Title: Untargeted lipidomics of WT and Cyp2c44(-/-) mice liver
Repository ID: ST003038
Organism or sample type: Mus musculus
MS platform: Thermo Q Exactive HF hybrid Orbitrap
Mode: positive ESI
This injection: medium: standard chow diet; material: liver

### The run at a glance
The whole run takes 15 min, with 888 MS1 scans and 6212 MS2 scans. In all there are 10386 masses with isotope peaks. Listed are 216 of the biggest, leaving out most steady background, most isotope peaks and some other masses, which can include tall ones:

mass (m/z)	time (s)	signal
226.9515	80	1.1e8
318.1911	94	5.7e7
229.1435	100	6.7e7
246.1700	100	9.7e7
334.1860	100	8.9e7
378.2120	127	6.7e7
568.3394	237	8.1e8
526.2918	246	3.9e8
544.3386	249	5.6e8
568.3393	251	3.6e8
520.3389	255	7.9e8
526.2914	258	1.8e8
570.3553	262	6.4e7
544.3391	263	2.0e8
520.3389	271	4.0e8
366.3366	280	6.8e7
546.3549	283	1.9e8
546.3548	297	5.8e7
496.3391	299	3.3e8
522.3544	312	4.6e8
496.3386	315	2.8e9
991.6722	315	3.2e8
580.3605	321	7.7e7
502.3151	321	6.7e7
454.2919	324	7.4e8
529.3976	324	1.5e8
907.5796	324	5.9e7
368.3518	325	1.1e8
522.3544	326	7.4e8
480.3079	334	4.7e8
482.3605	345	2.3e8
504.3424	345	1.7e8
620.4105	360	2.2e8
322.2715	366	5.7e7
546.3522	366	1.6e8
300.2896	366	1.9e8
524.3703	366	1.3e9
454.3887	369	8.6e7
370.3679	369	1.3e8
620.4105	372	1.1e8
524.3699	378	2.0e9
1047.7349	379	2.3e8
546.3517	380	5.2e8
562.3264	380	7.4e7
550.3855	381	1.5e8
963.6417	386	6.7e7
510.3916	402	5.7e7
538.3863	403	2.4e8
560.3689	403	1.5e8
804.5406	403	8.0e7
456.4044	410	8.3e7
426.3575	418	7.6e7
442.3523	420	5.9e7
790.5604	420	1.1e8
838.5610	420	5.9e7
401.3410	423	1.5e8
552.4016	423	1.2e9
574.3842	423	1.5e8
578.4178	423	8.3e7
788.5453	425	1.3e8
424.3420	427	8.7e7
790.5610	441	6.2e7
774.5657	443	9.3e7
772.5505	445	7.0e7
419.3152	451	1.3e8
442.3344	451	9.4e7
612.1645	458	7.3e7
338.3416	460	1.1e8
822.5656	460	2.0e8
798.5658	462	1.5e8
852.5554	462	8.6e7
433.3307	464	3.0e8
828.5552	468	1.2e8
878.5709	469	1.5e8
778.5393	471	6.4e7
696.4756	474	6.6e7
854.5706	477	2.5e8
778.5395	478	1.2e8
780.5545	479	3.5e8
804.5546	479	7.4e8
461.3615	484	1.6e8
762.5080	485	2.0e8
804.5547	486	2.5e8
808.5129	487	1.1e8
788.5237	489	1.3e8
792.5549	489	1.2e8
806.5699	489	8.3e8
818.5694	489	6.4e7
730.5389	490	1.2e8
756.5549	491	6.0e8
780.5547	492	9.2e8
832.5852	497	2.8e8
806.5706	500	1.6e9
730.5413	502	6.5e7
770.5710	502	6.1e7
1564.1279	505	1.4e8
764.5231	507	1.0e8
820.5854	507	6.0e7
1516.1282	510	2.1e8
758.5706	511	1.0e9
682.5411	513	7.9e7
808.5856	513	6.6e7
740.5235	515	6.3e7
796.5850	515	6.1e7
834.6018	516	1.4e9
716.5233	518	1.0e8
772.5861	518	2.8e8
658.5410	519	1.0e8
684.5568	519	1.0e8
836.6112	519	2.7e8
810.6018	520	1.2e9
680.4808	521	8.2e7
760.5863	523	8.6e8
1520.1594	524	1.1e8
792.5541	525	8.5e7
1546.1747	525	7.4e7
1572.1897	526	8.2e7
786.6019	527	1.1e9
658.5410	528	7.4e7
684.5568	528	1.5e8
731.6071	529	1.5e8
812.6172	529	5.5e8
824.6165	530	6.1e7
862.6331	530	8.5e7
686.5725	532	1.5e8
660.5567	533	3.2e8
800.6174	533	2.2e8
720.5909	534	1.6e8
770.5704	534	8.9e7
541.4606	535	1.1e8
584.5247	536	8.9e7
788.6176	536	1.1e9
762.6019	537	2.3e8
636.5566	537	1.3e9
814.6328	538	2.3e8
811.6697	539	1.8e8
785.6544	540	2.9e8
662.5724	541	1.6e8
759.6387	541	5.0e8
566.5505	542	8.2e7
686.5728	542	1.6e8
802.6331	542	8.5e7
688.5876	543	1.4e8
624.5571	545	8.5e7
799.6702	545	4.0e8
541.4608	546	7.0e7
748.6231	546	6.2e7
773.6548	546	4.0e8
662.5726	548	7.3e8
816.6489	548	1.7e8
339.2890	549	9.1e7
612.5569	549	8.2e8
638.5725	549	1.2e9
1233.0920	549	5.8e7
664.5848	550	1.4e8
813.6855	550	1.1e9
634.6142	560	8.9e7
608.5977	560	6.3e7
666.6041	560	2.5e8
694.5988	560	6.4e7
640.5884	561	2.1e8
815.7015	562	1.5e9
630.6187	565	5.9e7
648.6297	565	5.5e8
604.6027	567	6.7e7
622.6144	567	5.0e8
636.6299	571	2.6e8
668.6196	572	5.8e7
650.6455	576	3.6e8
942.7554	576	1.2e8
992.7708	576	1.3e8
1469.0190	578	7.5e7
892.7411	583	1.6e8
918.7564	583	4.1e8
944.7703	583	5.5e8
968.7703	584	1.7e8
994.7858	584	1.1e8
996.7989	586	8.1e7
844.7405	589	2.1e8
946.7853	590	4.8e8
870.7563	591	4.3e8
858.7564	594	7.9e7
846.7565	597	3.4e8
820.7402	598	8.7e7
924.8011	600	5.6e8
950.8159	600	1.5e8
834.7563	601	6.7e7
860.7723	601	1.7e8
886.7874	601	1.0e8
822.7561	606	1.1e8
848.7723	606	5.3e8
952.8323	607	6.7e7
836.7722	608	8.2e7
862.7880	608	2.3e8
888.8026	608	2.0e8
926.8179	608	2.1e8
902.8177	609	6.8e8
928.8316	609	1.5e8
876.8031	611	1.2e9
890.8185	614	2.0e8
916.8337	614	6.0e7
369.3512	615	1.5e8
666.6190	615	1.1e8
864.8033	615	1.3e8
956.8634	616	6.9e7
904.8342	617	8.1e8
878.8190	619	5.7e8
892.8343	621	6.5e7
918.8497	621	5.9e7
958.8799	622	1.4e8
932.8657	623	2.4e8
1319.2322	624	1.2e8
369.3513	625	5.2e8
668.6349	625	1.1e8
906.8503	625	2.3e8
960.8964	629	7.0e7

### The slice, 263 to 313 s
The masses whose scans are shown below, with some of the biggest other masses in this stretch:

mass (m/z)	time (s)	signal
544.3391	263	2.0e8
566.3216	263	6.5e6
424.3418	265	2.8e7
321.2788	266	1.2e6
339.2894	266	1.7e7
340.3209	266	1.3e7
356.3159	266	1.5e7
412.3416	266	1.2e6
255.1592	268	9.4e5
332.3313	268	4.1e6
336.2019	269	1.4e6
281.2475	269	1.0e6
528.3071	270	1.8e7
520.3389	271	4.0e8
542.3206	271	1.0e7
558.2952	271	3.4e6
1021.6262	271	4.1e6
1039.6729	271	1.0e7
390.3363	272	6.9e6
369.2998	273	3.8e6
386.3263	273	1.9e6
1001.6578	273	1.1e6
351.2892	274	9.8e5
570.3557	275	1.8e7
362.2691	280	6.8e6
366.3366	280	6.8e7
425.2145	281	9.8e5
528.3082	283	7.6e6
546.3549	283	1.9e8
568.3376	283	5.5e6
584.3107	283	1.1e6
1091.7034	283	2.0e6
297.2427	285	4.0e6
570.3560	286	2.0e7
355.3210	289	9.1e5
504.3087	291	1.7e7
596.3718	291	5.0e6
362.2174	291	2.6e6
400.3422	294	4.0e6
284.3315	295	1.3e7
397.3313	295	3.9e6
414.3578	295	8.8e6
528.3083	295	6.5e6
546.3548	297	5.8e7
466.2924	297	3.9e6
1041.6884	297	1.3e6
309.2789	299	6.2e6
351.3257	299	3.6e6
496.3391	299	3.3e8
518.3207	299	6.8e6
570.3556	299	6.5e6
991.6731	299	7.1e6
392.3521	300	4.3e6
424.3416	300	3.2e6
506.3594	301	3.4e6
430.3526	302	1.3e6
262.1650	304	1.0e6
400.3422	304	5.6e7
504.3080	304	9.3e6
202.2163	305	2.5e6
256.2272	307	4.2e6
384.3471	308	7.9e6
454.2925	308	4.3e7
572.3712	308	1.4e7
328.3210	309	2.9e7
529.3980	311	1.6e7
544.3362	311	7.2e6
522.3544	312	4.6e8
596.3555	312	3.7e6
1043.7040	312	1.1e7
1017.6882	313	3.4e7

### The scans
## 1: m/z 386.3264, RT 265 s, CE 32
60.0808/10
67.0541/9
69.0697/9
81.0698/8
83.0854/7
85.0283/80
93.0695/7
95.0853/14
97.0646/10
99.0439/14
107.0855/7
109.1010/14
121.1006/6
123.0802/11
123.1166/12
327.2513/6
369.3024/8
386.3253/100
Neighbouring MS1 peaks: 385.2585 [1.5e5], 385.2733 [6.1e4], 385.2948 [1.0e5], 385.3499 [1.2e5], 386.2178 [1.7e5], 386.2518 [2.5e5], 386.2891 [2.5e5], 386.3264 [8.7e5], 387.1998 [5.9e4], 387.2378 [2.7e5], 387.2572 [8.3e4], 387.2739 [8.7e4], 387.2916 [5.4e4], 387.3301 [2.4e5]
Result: Level 3: CAR 15:0 | C22H43NO4 | [M+H]+. The spectrum gives chain length, not branching or attachment site.
Fragment ions:
- 60.0808 C3H10N+
- 67.0541 C5H7+
- 69.0697 C5H9+
- 81.0698 C6H9+
- 83.0854 C6H11+
- 85.0283 C4H5O2+
- 93.0695 C7H9+
- 95.0853 C7H11+
- 97.0646 C6H9O+
- 99.0439 C5H7O2+
- 107.0855 C8H11+
- 109.1010 C8H13+
- 327.2513 C19H35O4+ (loss of C3H9N)
- 386.3253 precursor

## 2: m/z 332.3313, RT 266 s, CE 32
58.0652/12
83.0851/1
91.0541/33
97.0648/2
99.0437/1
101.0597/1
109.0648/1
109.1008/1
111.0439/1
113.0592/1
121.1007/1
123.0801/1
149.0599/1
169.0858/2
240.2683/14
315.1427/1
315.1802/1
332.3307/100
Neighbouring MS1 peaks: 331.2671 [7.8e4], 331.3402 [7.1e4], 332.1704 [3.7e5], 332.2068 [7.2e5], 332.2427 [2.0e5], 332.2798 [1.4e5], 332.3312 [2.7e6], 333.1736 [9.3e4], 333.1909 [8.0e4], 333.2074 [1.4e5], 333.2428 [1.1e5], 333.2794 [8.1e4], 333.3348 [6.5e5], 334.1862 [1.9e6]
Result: Benzyl-dimethyl-tetradecylammonium, CCCCCCCCCCCCCC[N+](C)(C)Cc1ccccc1 or a close isomer (C23H42N, [M]+). Class: Benzene and substituted derivatives.
Fragment ions:
- 58.0652 C3H8N+
- 91.0541 C7H7+
- 240.2683 C16H34N+ (loss of C7H8)
- 332.3307 precursor

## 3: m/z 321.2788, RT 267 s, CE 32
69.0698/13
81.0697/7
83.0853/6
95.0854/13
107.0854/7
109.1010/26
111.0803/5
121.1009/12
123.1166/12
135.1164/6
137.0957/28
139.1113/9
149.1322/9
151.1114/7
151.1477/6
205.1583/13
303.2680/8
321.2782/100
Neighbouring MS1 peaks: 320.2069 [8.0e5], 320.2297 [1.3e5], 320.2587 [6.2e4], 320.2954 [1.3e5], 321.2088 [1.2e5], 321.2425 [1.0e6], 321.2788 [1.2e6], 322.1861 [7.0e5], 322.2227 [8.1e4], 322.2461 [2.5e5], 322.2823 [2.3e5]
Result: Ion formula C21H37O2+; adduct and structure open.
Fragment ions:
- 69.0698 C5H9+
- 81.0697 C6H9+
- 83.0853 C6H11+
- 95.0854 C7H11+
- 107.0854 C8H11+
- 109.1010 C8H13+
- 111.0803 C7H11O+
- 135.1164 C10H15+
- 137.0957 C9H13O+
- 139.1113 C9H15O+
- 149.1322 C11H17+
- 151.1114 C10H15O+
- 151.1477 C11H19+
- 205.1583 C14H21O+
- 303.2680 C21H35O+ (loss of H2O)
- 321.2782 precursor

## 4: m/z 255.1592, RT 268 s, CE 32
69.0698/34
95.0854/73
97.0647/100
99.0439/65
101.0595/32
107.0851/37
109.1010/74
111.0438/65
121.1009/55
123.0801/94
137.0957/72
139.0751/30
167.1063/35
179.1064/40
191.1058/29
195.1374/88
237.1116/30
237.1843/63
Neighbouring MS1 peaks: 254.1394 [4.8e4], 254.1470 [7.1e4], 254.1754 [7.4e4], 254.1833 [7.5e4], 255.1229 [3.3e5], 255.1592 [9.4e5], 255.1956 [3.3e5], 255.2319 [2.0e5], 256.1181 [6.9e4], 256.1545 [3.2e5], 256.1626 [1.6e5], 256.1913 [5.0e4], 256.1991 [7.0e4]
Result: Ion formula C14H23O4+; adduct and structure open.
Fragment ions:
- 69.0698 C5H9+
- 95.0854 C7H11+
- 97.0647 C6H9O+
- 99.0439 C5H7O2+
- 101.0595 C5H9O2+
- 107.0851 C8H11+
- 109.1010 C8H13+
- 111.0438 C6H7O2+
- 137.0957 C9H13O+
- 139.0751 C8H11O2+
- 167.1063 C10H15O2+ (loss of C4H8O2)
- 179.1064 C11H15O2+ (loss of C3H8O2)
- 191.1058 C12H15O2+
- 195.1374 C12H19O2+ (loss of C2H4O2)

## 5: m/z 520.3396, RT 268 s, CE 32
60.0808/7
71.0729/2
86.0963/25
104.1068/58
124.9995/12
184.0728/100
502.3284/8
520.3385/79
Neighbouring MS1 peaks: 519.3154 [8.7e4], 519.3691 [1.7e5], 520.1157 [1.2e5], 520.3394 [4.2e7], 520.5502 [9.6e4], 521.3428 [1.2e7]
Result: Lipid: LPC 18:2 (C26H50NO7P, [M+H]+).
Fragment ions:
- 60.0808 C3H10N+
- 86.0963 C5H12N+
- 104.1068 C5H14NO+
- 124.9995 C2H6O4P+
- 184.0728 C5H15NO4P+
- 502.3284 C26H49NO6P+ (loss of H2O)
- 520.3385 precursor

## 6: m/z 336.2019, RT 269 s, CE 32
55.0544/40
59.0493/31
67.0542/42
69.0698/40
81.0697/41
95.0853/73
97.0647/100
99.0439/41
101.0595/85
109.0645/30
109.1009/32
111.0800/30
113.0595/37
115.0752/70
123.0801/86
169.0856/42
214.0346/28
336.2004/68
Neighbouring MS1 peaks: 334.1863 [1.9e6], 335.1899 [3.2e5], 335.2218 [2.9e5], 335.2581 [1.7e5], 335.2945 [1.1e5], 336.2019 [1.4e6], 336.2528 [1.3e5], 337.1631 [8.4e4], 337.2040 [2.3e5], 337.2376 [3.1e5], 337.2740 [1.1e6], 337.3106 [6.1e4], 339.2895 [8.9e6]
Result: Ion formula C15H30NO7+; adduct and structure open.
Fragment ions:
- 55.0544 C4H7+
- 59.0493 C3H7O+
- 67.0542 C5H7+
- 69.0698 C5H9+
- 81.0697 C6H9+
- 95.0853 C7H11+
- 97.0647 C6H9O+
- 99.0439 C5H7O2+
- 101.0595 C5H9O2+
- 109.0645 C7H9O+
- 109.1009 C8H13+
- 111.0800 C7H11O+
- 113.0595 C6H9O2+
- 115.0752 C6H11O2+
- 169.0856 C9H13O3+
- 336.2004 precursor

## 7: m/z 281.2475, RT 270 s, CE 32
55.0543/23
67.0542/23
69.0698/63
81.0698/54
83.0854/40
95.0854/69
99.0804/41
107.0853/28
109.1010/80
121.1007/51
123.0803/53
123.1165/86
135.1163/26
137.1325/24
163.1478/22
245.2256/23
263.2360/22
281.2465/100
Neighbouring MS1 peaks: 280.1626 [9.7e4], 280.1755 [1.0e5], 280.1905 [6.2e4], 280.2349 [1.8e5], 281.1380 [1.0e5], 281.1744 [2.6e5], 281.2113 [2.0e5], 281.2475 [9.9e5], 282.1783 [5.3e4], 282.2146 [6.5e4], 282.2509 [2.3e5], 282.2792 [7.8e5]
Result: Ion formula C18H33O2+; adduct and structure open.
Fragment ions:
- 55.0543 C4H7+
- 67.0542 C5H7+
- 69.0698 C5H9+
- 81.0698 C6H9+
- 83.0854 C6H11+
- 95.0854 C7H11+
- 99.0804 C6H11O+
- 107.0853 C8H11+
- 109.1010 C8H13+
- 135.1163 C10H15+
- 137.1325 C10H17+
- 163.1478 C12H19+
- 245.2256 C18H29+ (loss of 2 H2O)
- 263.2360 C18H31O+ (loss of H2O)
- 281.2465 precursor

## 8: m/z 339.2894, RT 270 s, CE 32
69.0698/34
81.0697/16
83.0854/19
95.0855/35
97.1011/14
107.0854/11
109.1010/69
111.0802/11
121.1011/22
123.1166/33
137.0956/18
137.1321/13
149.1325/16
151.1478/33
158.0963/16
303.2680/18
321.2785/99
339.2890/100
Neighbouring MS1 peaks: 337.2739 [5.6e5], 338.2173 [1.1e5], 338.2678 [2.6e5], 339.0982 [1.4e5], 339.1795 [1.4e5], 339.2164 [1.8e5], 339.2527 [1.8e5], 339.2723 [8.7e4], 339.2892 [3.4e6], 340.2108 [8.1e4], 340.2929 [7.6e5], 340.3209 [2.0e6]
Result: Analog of FA 18:1; mass difference +56.0262, +C3H4O. So [M+H]+ of C21H38O3. The scaffold is a hypothesis.
Fragment ions:
- 69.0698 C5H9+
- 81.0697 C6H9+
- 83.0854 C6H11+
- 95.0855 C7H11+
- 97.1011 C7H13+
- 107.0854 C8H11+
- 109.1010 C8H13+
- 111.0802 C7H11O+
- 137.0956 C9H13O+
- 137.1321 C10H17+
- 149.1325 C11H17+
- 151.1478 C11H19+
- 303.2680 C21H35O+ (loss of 2 H2O)
- 321.2785 C21H37O2+ (loss of H2O)
- 339.2890 precursor

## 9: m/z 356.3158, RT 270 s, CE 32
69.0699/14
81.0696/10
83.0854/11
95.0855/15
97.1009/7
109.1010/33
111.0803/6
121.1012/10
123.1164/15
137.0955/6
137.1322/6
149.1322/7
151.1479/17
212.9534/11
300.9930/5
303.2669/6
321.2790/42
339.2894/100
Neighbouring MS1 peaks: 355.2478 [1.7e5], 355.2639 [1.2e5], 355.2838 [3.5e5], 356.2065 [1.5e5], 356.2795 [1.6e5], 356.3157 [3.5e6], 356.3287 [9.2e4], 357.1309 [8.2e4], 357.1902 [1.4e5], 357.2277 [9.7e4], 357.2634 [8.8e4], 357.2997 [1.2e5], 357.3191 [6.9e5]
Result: Elutes with scan 8, and together they fit one molecule, C21H38O3, as [M+H]+ there and [M+NH4]+ here. The ion is then C21H42NO3+.
Fragment ions:
- 69.0699 C5H9+
- 81.0696 C6H9+
- 83.0854 C6H11+
- 95.0855 C7H11+
- 97.1009 C7H13+
- 109.1010 C8H13+
- 111.0803 C7H11O+
- 137.0955 C9H13O+
- 137.1322 C10H17+
- 149.1322 C11H17+
- 151.1479 C11H19+
- 303.2669 C21H35O+ (loss of 2 H2O + NH3)
- 321.2790 C21H37O2+ (loss of H2O + NH3)
- 339.2894 C21H39O3+ (loss of NH3)

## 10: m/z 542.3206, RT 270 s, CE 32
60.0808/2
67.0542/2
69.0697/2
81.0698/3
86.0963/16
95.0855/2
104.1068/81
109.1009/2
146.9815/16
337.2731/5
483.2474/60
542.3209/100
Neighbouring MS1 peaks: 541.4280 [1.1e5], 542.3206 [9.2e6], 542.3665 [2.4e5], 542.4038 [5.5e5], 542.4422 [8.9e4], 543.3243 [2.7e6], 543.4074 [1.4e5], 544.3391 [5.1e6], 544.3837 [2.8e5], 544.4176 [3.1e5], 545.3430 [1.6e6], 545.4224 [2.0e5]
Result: Comes out with scan 5, and together they fit one molecule, C26H50NO7P, as [M+H]+ there and [M+Na]+ here. So this ion is probably C26H50NNaO7P+.
Fragment ions:
- 81.0698 C6H9+
- 86.0963 C5H12N+
- 104.1068 C5H14NO+
- 146.9815 C2H5NaO4P+
- 483.2474 C23H41NaO7P+ (loss of C3H9N)
- 542.3209 precursor

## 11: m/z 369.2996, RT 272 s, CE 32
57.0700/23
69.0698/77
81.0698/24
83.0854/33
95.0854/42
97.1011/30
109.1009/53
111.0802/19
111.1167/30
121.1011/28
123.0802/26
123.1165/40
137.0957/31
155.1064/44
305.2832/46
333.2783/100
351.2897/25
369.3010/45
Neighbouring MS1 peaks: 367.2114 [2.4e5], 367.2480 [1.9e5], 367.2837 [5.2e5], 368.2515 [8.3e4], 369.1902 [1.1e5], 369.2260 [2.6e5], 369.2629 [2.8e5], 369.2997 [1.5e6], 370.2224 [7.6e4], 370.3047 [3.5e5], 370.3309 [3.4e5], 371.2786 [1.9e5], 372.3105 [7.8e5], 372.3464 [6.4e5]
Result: Comes out with scan 1, and together they fit one molecule, C22H43NO4, as [M+H]+ there and [M+H-NH3]+ here. The ion is then C22H41O4+.
Fragment ions:
- 57.0700 C4H9+
- 69.0698 C5H9+
- 81.0698 C6H9+
- 83.0854 C6H11+
- 95.0854 C7H11+
- 97.1011 C7H13+
- 109.1009 C8H13+
- 111.0802 C7H11O+
- 111.1167 C8H15+
- 137.0957 C9H13O+
- 155.1064 C9H15O2+
- 333.2783 C22H37O2+ (loss of 2 H2O)
- 351.2897 C22H39O3+ (loss of H2O)
- 369.3010 precursor

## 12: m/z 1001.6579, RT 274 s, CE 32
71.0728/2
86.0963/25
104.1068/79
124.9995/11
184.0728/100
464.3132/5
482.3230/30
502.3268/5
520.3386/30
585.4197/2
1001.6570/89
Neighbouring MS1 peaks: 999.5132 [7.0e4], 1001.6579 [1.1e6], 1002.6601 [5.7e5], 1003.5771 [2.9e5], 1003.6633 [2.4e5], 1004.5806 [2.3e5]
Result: Low-mass fragments fit 104.1068 C5H14NO+, 86.0963 C5H12N+.

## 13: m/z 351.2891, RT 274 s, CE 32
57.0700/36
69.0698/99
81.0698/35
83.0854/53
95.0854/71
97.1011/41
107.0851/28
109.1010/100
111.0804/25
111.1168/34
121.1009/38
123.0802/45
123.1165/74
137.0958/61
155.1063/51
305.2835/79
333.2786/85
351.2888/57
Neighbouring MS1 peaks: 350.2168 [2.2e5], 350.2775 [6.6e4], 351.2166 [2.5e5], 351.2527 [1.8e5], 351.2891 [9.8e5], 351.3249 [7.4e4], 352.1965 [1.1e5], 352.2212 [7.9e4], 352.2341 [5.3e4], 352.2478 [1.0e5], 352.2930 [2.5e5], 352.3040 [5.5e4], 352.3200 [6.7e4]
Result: Ion formula C22H39O3+; adduct and structure open.
Fragment ions:
- 57.0700 C4H9+
- 69.0698 C5H9+
- 81.0698 C6H9+
- 83.0854 C6H11+
- 95.0854 C7H11+
- 97.1011 C7H13+
- 107.0851 C8H11+
- 109.1010 C8H13+
- 111.0804 C7H11O+
- 111.1168 C8H15+
- 137.0958 C9H13O+
- 155.1063 C9H15O2+
- 305.2835 C21H37O+ (loss of CH2O2)
- 333.2786 C22H37O2+ (loss of H2O)
- 351.2888 precursor

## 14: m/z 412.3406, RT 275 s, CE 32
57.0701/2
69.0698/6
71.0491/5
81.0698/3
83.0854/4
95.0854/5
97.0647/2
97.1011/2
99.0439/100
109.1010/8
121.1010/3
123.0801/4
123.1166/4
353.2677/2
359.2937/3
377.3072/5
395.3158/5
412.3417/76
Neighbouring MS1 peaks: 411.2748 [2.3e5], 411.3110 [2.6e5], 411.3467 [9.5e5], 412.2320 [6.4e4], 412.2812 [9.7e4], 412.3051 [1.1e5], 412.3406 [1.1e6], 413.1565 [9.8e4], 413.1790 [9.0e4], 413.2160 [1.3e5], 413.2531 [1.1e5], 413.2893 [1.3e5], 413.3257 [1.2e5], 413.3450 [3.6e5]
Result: Ion formula C24H46NO4+; adduct and structure open. A better scan would help confirm this.
Fragment ions:
- 69.0698 C5H9+
- 71.0491 C4H7O+
- 95.0854 C7H11+
- 99.0439 C5H7O2+
- 109.1010 C8H13+
- 395.3158 C24H43O4+ (loss of NH3)
- 412.3417 precursor

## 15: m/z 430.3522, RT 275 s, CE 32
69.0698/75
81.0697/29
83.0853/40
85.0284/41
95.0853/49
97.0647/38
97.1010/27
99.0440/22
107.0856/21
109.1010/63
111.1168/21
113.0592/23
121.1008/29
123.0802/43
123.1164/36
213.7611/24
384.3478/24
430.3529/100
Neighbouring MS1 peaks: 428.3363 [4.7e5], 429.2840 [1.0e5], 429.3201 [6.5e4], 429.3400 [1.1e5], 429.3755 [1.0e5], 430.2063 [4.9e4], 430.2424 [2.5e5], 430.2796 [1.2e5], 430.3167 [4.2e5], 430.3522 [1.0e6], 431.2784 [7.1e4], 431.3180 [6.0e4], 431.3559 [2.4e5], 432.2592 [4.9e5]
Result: Ion formula C24H48NO5+; adduct and structure open.
Fragment ions:
- 69.0698 C5H9+
- 81.0697 C6H9+
- 83.0853 C6H11+
- 85.0284 C4H5O2+
- 95.0853 C7H11+
- 97.0647 C6H9O+
- 97.1010 C7H13+
- 99.0440 C5H7O2+
- 107.0856 C8H11+
- 109.1010 C8H13+
- 111.1168 C8H15+
- 113.0592 C6H9O2+
- 384.3478 C23H46NO3+ (loss of CH2O2)
- 430.3529 precursor

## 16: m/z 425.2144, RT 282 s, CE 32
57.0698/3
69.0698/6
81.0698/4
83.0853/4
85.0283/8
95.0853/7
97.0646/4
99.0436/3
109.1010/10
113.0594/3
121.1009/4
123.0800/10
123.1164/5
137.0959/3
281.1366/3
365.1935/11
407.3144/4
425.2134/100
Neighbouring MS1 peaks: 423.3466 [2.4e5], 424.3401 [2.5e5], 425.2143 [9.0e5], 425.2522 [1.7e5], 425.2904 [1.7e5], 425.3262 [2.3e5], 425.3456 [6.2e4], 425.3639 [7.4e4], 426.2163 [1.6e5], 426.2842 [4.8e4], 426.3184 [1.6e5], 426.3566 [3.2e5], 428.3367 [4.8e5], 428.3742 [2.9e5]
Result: Ion formula probably C20H34NaO8+. A better scan would help confirm this.
Fragment ions:
- 57.0698 C4H9+
- 69.0698 C5H9+
- 81.0698 C6H9+
- 83.0853 C6H11+
- 85.0283 C4H5O2+
- 95.0853 C7H11+
- 97.0646 C6H9O+
- 99.0436 C5H7O2+
- 109.1010 C8H13+
- 113.0594 C6H9O2+
- 137.0959 C9H13O+
- 365.1935 C18H30NaO6+ (loss of C2H4O2)
- 425.2134 precursor

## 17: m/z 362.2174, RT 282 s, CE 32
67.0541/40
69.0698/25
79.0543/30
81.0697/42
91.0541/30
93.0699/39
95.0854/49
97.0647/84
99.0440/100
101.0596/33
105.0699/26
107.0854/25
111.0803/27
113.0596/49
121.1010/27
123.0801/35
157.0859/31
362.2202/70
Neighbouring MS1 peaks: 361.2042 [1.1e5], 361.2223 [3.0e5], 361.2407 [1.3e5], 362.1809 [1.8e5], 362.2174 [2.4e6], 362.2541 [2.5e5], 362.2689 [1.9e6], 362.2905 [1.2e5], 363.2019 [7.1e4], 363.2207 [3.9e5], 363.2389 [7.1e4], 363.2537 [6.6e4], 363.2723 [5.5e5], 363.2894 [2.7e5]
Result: Candidate ion formulas, none certain: C17H32NO7+, score 0.81. Assuming C17H32NO7+: assigned ions: 157.0859 C8H13O3+, 113.0596 C6H9O2+, 111.0803 C7H11O+, 107.0854 C8H11+, 105.0699 C8H9+, 101.0596 C5H9O2+, 99.0440 C5H7O2+, 97.0647 C6H9O+, 95.0854 C7H11+, 93.0699 C7H9+, 91.0541 C7H7+, 81.0697 C6H9+, 79.0543 C6H7+, 69.0698 C5H9+, 67.0541 C5H7+. The spectrum may be mixed.

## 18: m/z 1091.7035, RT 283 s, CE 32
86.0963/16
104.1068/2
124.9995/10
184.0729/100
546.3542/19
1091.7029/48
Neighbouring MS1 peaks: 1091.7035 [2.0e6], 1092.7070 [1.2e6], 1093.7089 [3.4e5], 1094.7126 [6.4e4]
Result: Likely the lipid LPC 20:3 (C28H52NO7P, [2M+H]+). Another ion of the same compound would help confirm this.
Fragment ions:
- 86.0963 C5H12N+
- 124.9995 C2H6O4P+
- 184.0729 C5H15NO4P+
- 1091.7029 precursor

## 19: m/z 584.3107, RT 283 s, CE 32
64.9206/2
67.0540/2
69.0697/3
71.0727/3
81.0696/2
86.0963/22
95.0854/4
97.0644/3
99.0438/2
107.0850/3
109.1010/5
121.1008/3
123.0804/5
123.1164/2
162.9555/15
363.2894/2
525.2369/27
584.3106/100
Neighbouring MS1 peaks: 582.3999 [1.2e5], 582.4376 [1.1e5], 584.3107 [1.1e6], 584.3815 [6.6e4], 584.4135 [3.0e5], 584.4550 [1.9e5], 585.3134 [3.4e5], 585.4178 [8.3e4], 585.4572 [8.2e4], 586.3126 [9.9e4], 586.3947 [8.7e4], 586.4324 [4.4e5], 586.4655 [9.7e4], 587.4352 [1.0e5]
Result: Tentatively the lipid LPC 20:3 (C28H52NO7P, [M+K]+). Another ion of the same compound would help confirm this.
Fragment ions:
- 67.0540 C5H7+
- 69.0697 C5H9+
- 81.0696 C6H9+
- 86.0963 C5H12N+
- 95.0854 C7H11+
- 97.0644 C6H9O+
- 99.0438 C5H7O2+
- 107.0850 C8H11+
- 109.1010 C8H13+
- 162.9555 C2H5KO4P+
- 363.2894 C23H39O3+
- 525.2369 C25H43KO7P+ (loss of C3H9N)
- 584.3106 precursor

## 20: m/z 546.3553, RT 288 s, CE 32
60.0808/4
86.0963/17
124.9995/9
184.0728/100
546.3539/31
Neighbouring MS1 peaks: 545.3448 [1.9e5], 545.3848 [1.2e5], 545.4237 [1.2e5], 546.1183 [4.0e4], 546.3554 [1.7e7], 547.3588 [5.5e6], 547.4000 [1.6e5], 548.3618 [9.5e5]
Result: Comes out with scan 18, and the two masses fit one molecule, C28H52NO7P, as [2M+H]+ there and [M+H]+ here. Likely the lipid LPC 20:3 (C28H52NO7P, [M+H]+).
Fragment ions:
- 60.0808 C3H10N+
- 86.0963 C5H12N+
- 124.9995 C2H6O4P+
- 184.0728 C5H15NO4P+
- 546.3539 precursor

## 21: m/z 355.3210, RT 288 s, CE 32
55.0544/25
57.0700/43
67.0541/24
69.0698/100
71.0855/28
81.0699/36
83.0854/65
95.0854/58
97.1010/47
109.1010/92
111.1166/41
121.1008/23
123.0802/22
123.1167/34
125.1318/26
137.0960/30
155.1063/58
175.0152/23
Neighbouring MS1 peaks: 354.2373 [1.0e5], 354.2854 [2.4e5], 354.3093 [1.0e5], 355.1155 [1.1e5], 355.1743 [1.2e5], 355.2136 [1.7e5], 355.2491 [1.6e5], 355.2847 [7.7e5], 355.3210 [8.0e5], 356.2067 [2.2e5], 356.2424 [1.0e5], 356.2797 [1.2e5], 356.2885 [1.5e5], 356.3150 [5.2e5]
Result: Likely formula C22H42O3 ([M+H]+, ion C22H43O3+). The spectrum may be mixed.
Fragment ions:
- 55.0544 C4H7+
- 57.0700 C4H9+
- 67.0541 C5H7+
- 69.0698 C5H9+
- 71.0855 C5H11+
- 81.0699 C6H9+
- 83.0854 C6H11+
- 95.0854 C7H11+
- 97.1010 C7H13+
- 109.1010 C8H13+
- 111.1166 C8H15+
- 125.1318 C9H17+
- 137.0960 C9H13O+
- 155.1063 C9H15O2+

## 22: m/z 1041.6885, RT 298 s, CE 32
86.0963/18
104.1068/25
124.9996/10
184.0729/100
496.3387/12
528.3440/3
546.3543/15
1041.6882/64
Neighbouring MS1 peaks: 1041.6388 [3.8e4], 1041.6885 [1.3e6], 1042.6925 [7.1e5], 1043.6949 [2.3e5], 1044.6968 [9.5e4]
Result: Low-mass fragments fit 104.1068 C5H14NO+, 86.0963 C5H12N+.

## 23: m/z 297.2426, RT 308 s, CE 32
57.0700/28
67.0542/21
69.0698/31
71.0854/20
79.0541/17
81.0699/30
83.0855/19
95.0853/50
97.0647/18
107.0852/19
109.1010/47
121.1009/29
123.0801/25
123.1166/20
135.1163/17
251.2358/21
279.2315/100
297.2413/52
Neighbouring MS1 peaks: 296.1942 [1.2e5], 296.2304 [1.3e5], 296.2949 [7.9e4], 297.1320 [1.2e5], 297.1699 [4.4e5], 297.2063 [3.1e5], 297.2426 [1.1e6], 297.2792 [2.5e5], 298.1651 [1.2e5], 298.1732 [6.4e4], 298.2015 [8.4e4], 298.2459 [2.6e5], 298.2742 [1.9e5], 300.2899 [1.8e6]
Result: Ion formula C18H33O3+; adduct and structure open.
Fragment ions:
- 57.0700 C4H9+
- 67.0542 C5H7+
- 69.0698 C5H9+
- 71.0854 C5H11+
- 79.0541 C6H7+
- 81.0699 C6H9+
- 83.0855 C6H11+
- 95.0853 C7H11+
- 97.0647 C6H9O+
- 107.0852 C8H11+
- 109.1010 C8H13+
- 135.1163 C10H15+
- 251.2358 C17H31O+ (loss of CH2O2)
- 279.2315 C18H31O2+ (loss of H2O)
- 297.2413 precursor

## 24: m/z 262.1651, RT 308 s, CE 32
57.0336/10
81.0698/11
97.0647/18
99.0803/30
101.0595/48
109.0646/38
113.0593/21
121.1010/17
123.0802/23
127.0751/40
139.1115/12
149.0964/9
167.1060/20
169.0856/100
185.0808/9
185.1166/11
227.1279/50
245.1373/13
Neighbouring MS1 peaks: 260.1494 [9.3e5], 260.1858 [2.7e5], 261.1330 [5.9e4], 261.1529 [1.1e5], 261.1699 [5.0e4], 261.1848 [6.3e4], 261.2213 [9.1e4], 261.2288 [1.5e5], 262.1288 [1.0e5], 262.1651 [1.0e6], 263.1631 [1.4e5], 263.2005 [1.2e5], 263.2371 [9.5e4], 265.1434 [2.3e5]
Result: Ion formula C12H24NO5+; adduct and structure open.
Fragment ions:
- 57.0336 C3H5O+
- 81.0698 C6H9+
- 97.0647 C6H9O+
- 99.0803 C6H11O+
- 101.0595 C5H9O2+
- 109.0646 C7H9O+
- 113.0593 C6H9O2+
- 127.0751 C7H11O2+
- 139.1115 C9H15O+
- 149.0964 C10H13O+
- 167.1060 C10H15O2+
- 169.0856 C9H13O3+
- 185.0808 C9H13O4+
- 185.1166 C10H17O3+ (loss of C2H7NO2)
- 227.1279 C12H19O4+ (loss of H2O + NH3)
- 245.1373 C12H21O5+ (loss of NH3)

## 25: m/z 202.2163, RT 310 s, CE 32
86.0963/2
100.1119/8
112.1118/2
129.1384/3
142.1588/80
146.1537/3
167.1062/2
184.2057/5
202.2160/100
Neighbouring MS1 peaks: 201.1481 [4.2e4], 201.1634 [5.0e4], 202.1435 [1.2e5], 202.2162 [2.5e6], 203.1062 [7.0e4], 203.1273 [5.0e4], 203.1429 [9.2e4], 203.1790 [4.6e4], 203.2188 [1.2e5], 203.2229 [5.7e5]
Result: Likely formula C12H27NO ([M+H]+, ion C12H28NO+). Class: Organonitrogen compounds.
Ranked candidates for C12H27NO [M+H]+:
- 16% 4-(dibutylamino)butan-2-ol, CCCCN(CCCC)CCC(C)O (in silico)
- 84% not listed
Fragment ions:
- 100.1119 C6H14N+
- 142.1588 C9H20N+ (loss of C3H8O)
- 146.1537 C8H20NO+ (loss of C4H8)
- 184.2057 C12H26N+ (loss of H2O)
- 202.2160 precursor

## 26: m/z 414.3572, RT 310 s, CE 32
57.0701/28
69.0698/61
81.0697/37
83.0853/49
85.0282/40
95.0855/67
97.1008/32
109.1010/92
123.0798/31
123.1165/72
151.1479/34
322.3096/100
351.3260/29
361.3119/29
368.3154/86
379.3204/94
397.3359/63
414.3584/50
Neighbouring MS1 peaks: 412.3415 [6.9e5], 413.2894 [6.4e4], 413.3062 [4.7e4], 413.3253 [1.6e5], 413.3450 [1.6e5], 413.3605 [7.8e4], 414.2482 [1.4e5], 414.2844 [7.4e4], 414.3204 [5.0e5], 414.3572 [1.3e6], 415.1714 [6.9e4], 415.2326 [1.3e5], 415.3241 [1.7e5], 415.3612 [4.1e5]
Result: Ion formula C24H48NO4+; adduct and structure open.
Fragment ions:
- 57.0701 C4H9+
- 69.0698 C5H9+
- 81.0697 C6H9+
- 83.0853 C6H11+
- 85.0282 C4H5O2+
- 95.0855 C7H11+
- 97.1008 C7H13+
- 109.1010 C8H13+
- 151.1479 C11H19+
- 322.3096 C21H40NO+ (loss of C3H8O3)
- 351.3260 C23H43O2+ (loss of CH5NO2)
- 361.3119 C24H41O2+ (loss of 2 H2O + NH3)
- 368.3154 C22H42NO3+ (loss of C2H6O)
- 379.3204 C24H43O3+ (loss of H2O + NH3)
- 414.3584 precursor

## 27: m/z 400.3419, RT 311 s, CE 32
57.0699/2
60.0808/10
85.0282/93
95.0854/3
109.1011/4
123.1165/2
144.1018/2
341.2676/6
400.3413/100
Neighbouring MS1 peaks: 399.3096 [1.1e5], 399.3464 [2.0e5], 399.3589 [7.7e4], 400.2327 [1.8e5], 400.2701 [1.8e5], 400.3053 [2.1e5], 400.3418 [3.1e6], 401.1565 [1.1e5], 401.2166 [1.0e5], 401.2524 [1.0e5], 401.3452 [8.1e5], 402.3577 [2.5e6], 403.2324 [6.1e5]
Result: Ion formula C23H46NO4+; adduct and structure open.
Fragment ions:
- 60.0808 C3H10N+
- 85.0282 C4H5O2+
- 341.2676 C20H37O4+ (loss of C3H9N)
- 400.3413 precursor

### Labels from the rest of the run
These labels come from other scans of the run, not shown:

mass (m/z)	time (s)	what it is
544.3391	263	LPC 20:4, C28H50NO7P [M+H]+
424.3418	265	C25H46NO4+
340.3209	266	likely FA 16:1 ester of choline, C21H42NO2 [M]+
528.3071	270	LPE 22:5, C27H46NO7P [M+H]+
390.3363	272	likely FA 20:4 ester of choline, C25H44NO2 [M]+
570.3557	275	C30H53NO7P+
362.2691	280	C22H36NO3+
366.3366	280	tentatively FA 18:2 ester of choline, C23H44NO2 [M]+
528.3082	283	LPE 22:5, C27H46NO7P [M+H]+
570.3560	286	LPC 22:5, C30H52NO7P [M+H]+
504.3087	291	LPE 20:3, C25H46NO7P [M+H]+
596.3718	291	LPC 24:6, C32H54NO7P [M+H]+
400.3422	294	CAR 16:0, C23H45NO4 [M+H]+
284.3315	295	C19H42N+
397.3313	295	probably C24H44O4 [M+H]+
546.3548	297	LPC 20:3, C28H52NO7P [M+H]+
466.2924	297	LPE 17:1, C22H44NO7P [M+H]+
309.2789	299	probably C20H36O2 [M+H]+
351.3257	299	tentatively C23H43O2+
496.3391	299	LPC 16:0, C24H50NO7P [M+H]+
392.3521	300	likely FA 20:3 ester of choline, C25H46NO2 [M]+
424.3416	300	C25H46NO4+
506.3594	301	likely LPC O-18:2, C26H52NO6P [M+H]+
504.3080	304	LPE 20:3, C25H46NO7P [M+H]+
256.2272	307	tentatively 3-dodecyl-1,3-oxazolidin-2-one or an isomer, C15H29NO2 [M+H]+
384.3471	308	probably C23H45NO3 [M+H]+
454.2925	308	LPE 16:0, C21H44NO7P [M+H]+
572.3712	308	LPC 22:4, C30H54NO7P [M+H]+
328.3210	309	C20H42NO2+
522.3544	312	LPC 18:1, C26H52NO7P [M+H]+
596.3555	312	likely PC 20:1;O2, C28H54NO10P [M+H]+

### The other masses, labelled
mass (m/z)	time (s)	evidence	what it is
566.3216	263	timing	probably [M+Na]+ of the molecule that gives 544.3391 (LPC 20:4)
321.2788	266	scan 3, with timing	probably [M+H-H2O]+ of the molecule that gives 339.2894 (C21H38O3)
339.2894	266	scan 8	probably C21H38O3 [M+H]+
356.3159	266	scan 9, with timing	probably [M+NH4]+ of the molecule that gives 339.2894 (C21H38O3)
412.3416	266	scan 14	probably C24H46NO4+
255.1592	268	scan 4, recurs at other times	C14H23O4+ (perhaps background, or a peak's tail)
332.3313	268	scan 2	Benzyl-dimethyl-tetradecylammonium or an isomer, C23H42N [M]+, usually a lab contaminant
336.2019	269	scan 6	C15H30NO7+
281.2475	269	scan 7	C18H33O2+
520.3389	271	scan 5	LPC 18:2, C26H50NO7P [M+H]+
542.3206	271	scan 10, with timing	probably [M+Na]+ of the molecule that gives 520.3389 (LPC 18:2)
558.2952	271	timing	probably [M+K]+ of the molecule that gives 520.3389 (LPC 18:2)
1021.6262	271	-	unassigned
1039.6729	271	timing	probably [2M+H]+ of the molecule that gives 520.3389 (LPC 18:2)
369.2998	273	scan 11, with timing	probably [M+H-NH3]+ of the molecule that gives 386.3263 (CAR 15:0)
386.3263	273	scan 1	CAR 15:0, C22H43NO4 [M+H]+
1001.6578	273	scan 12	unassigned
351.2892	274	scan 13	C22H39O3+
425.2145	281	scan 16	tentatively C20H34NaO8+
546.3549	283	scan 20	likely LPC 20:3, C28H52NO7P [M+H]+
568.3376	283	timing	probably [M+Na]+ of the molecule that gives 546.3549 (likely LPC 20:3)
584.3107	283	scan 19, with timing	probably [M+K]+ of the molecule that gives 546.3549 (likely LPC 20:3)
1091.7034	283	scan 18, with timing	probably [2M+H]+ of the molecule that gives 546.3549 (likely LPC 20:3)
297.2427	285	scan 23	C18H33O3+
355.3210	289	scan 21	probably C22H42O3 [M+H]+ (the spectrum may be mixed)
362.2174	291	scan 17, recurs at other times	unassigned (perhaps background, or a peak's tail)
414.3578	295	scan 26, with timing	probably [M+NH4]+ of the molecule that gives 397.3313 (C24H44O4)
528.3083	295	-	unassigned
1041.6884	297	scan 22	unassigned
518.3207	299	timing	probably [M+Na]+ of the molecule that gives 496.3391 (LPC 16:0)
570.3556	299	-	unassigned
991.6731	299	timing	probably [2M+H]+ of the molecule that gives 496.3391 (LPC 16:0)
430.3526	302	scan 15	C24H48NO5+
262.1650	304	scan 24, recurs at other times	C12H24NO5+ (perhaps background, or a peak's tail)
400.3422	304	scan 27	C23H46NO4+
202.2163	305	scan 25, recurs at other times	probably C12H27NO [M+H]+ (perhaps background, or a peak's tail)
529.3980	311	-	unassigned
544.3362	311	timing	probably [M+Na]+ of the molecule that gives 522.3544 (LPC 18:1)
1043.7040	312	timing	probably [2M+H]+ of the molecule that gives 522.3544 (LPC 18:1)
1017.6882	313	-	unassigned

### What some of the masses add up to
- At 263 s, 2 masses probably come from one molecule, LPC 20:4 (C28H50NO7P): 544.3391 [M+H]+ and 566.3216 [M+Na]+.
- At 266 s, 3 masses probably come from one molecule, C21H38O3: 339.2894 [M+H]+, 356.3159 [M+NH4]+ and 321.2788 [M+H-H2O]+.
- At 271 s, 4 masses probably come from one molecule, LPC 18:2 (C26H50NO7P): 520.3389 [M+H]+, 542.3206 [M+Na]+, 558.2952 [M+K]+ and 1039.6729 [2M+H]+.
- At 273 s, 2 masses probably come from one molecule, CAR 15:0 (C22H43NO4): 386.3263 [M+H]+ and 369.2998 [M+H-NH3]+.
- At 283 s, 4 masses probably come from one molecule, likely LPC 20:3 (C28H52NO7P): 546.3549 [M+H]+, 568.3376 [M+Na]+, 584.3107 [M+K]+ and 1091.7034 [2M+H]+.
- At 295 s, 2 masses probably come from one molecule, C24H44O4: 397.3313 [M+H]+ and 414.3578 [M+NH4]+.
- At 299 s, 3 masses probably come from one molecule, LPC 16:0 (C24H50NO7P): 496.3391 [M+H]+, 518.3207 [M+Na]+ and 991.6731 [2M+H]+.
- At 312 s, 3 masses probably come from one molecule, LPC 18:1 (C26H52NO7P): 522.3544 [M+H]+, 544.3362 [M+Na]+ and 1043.7040 [2M+H]+.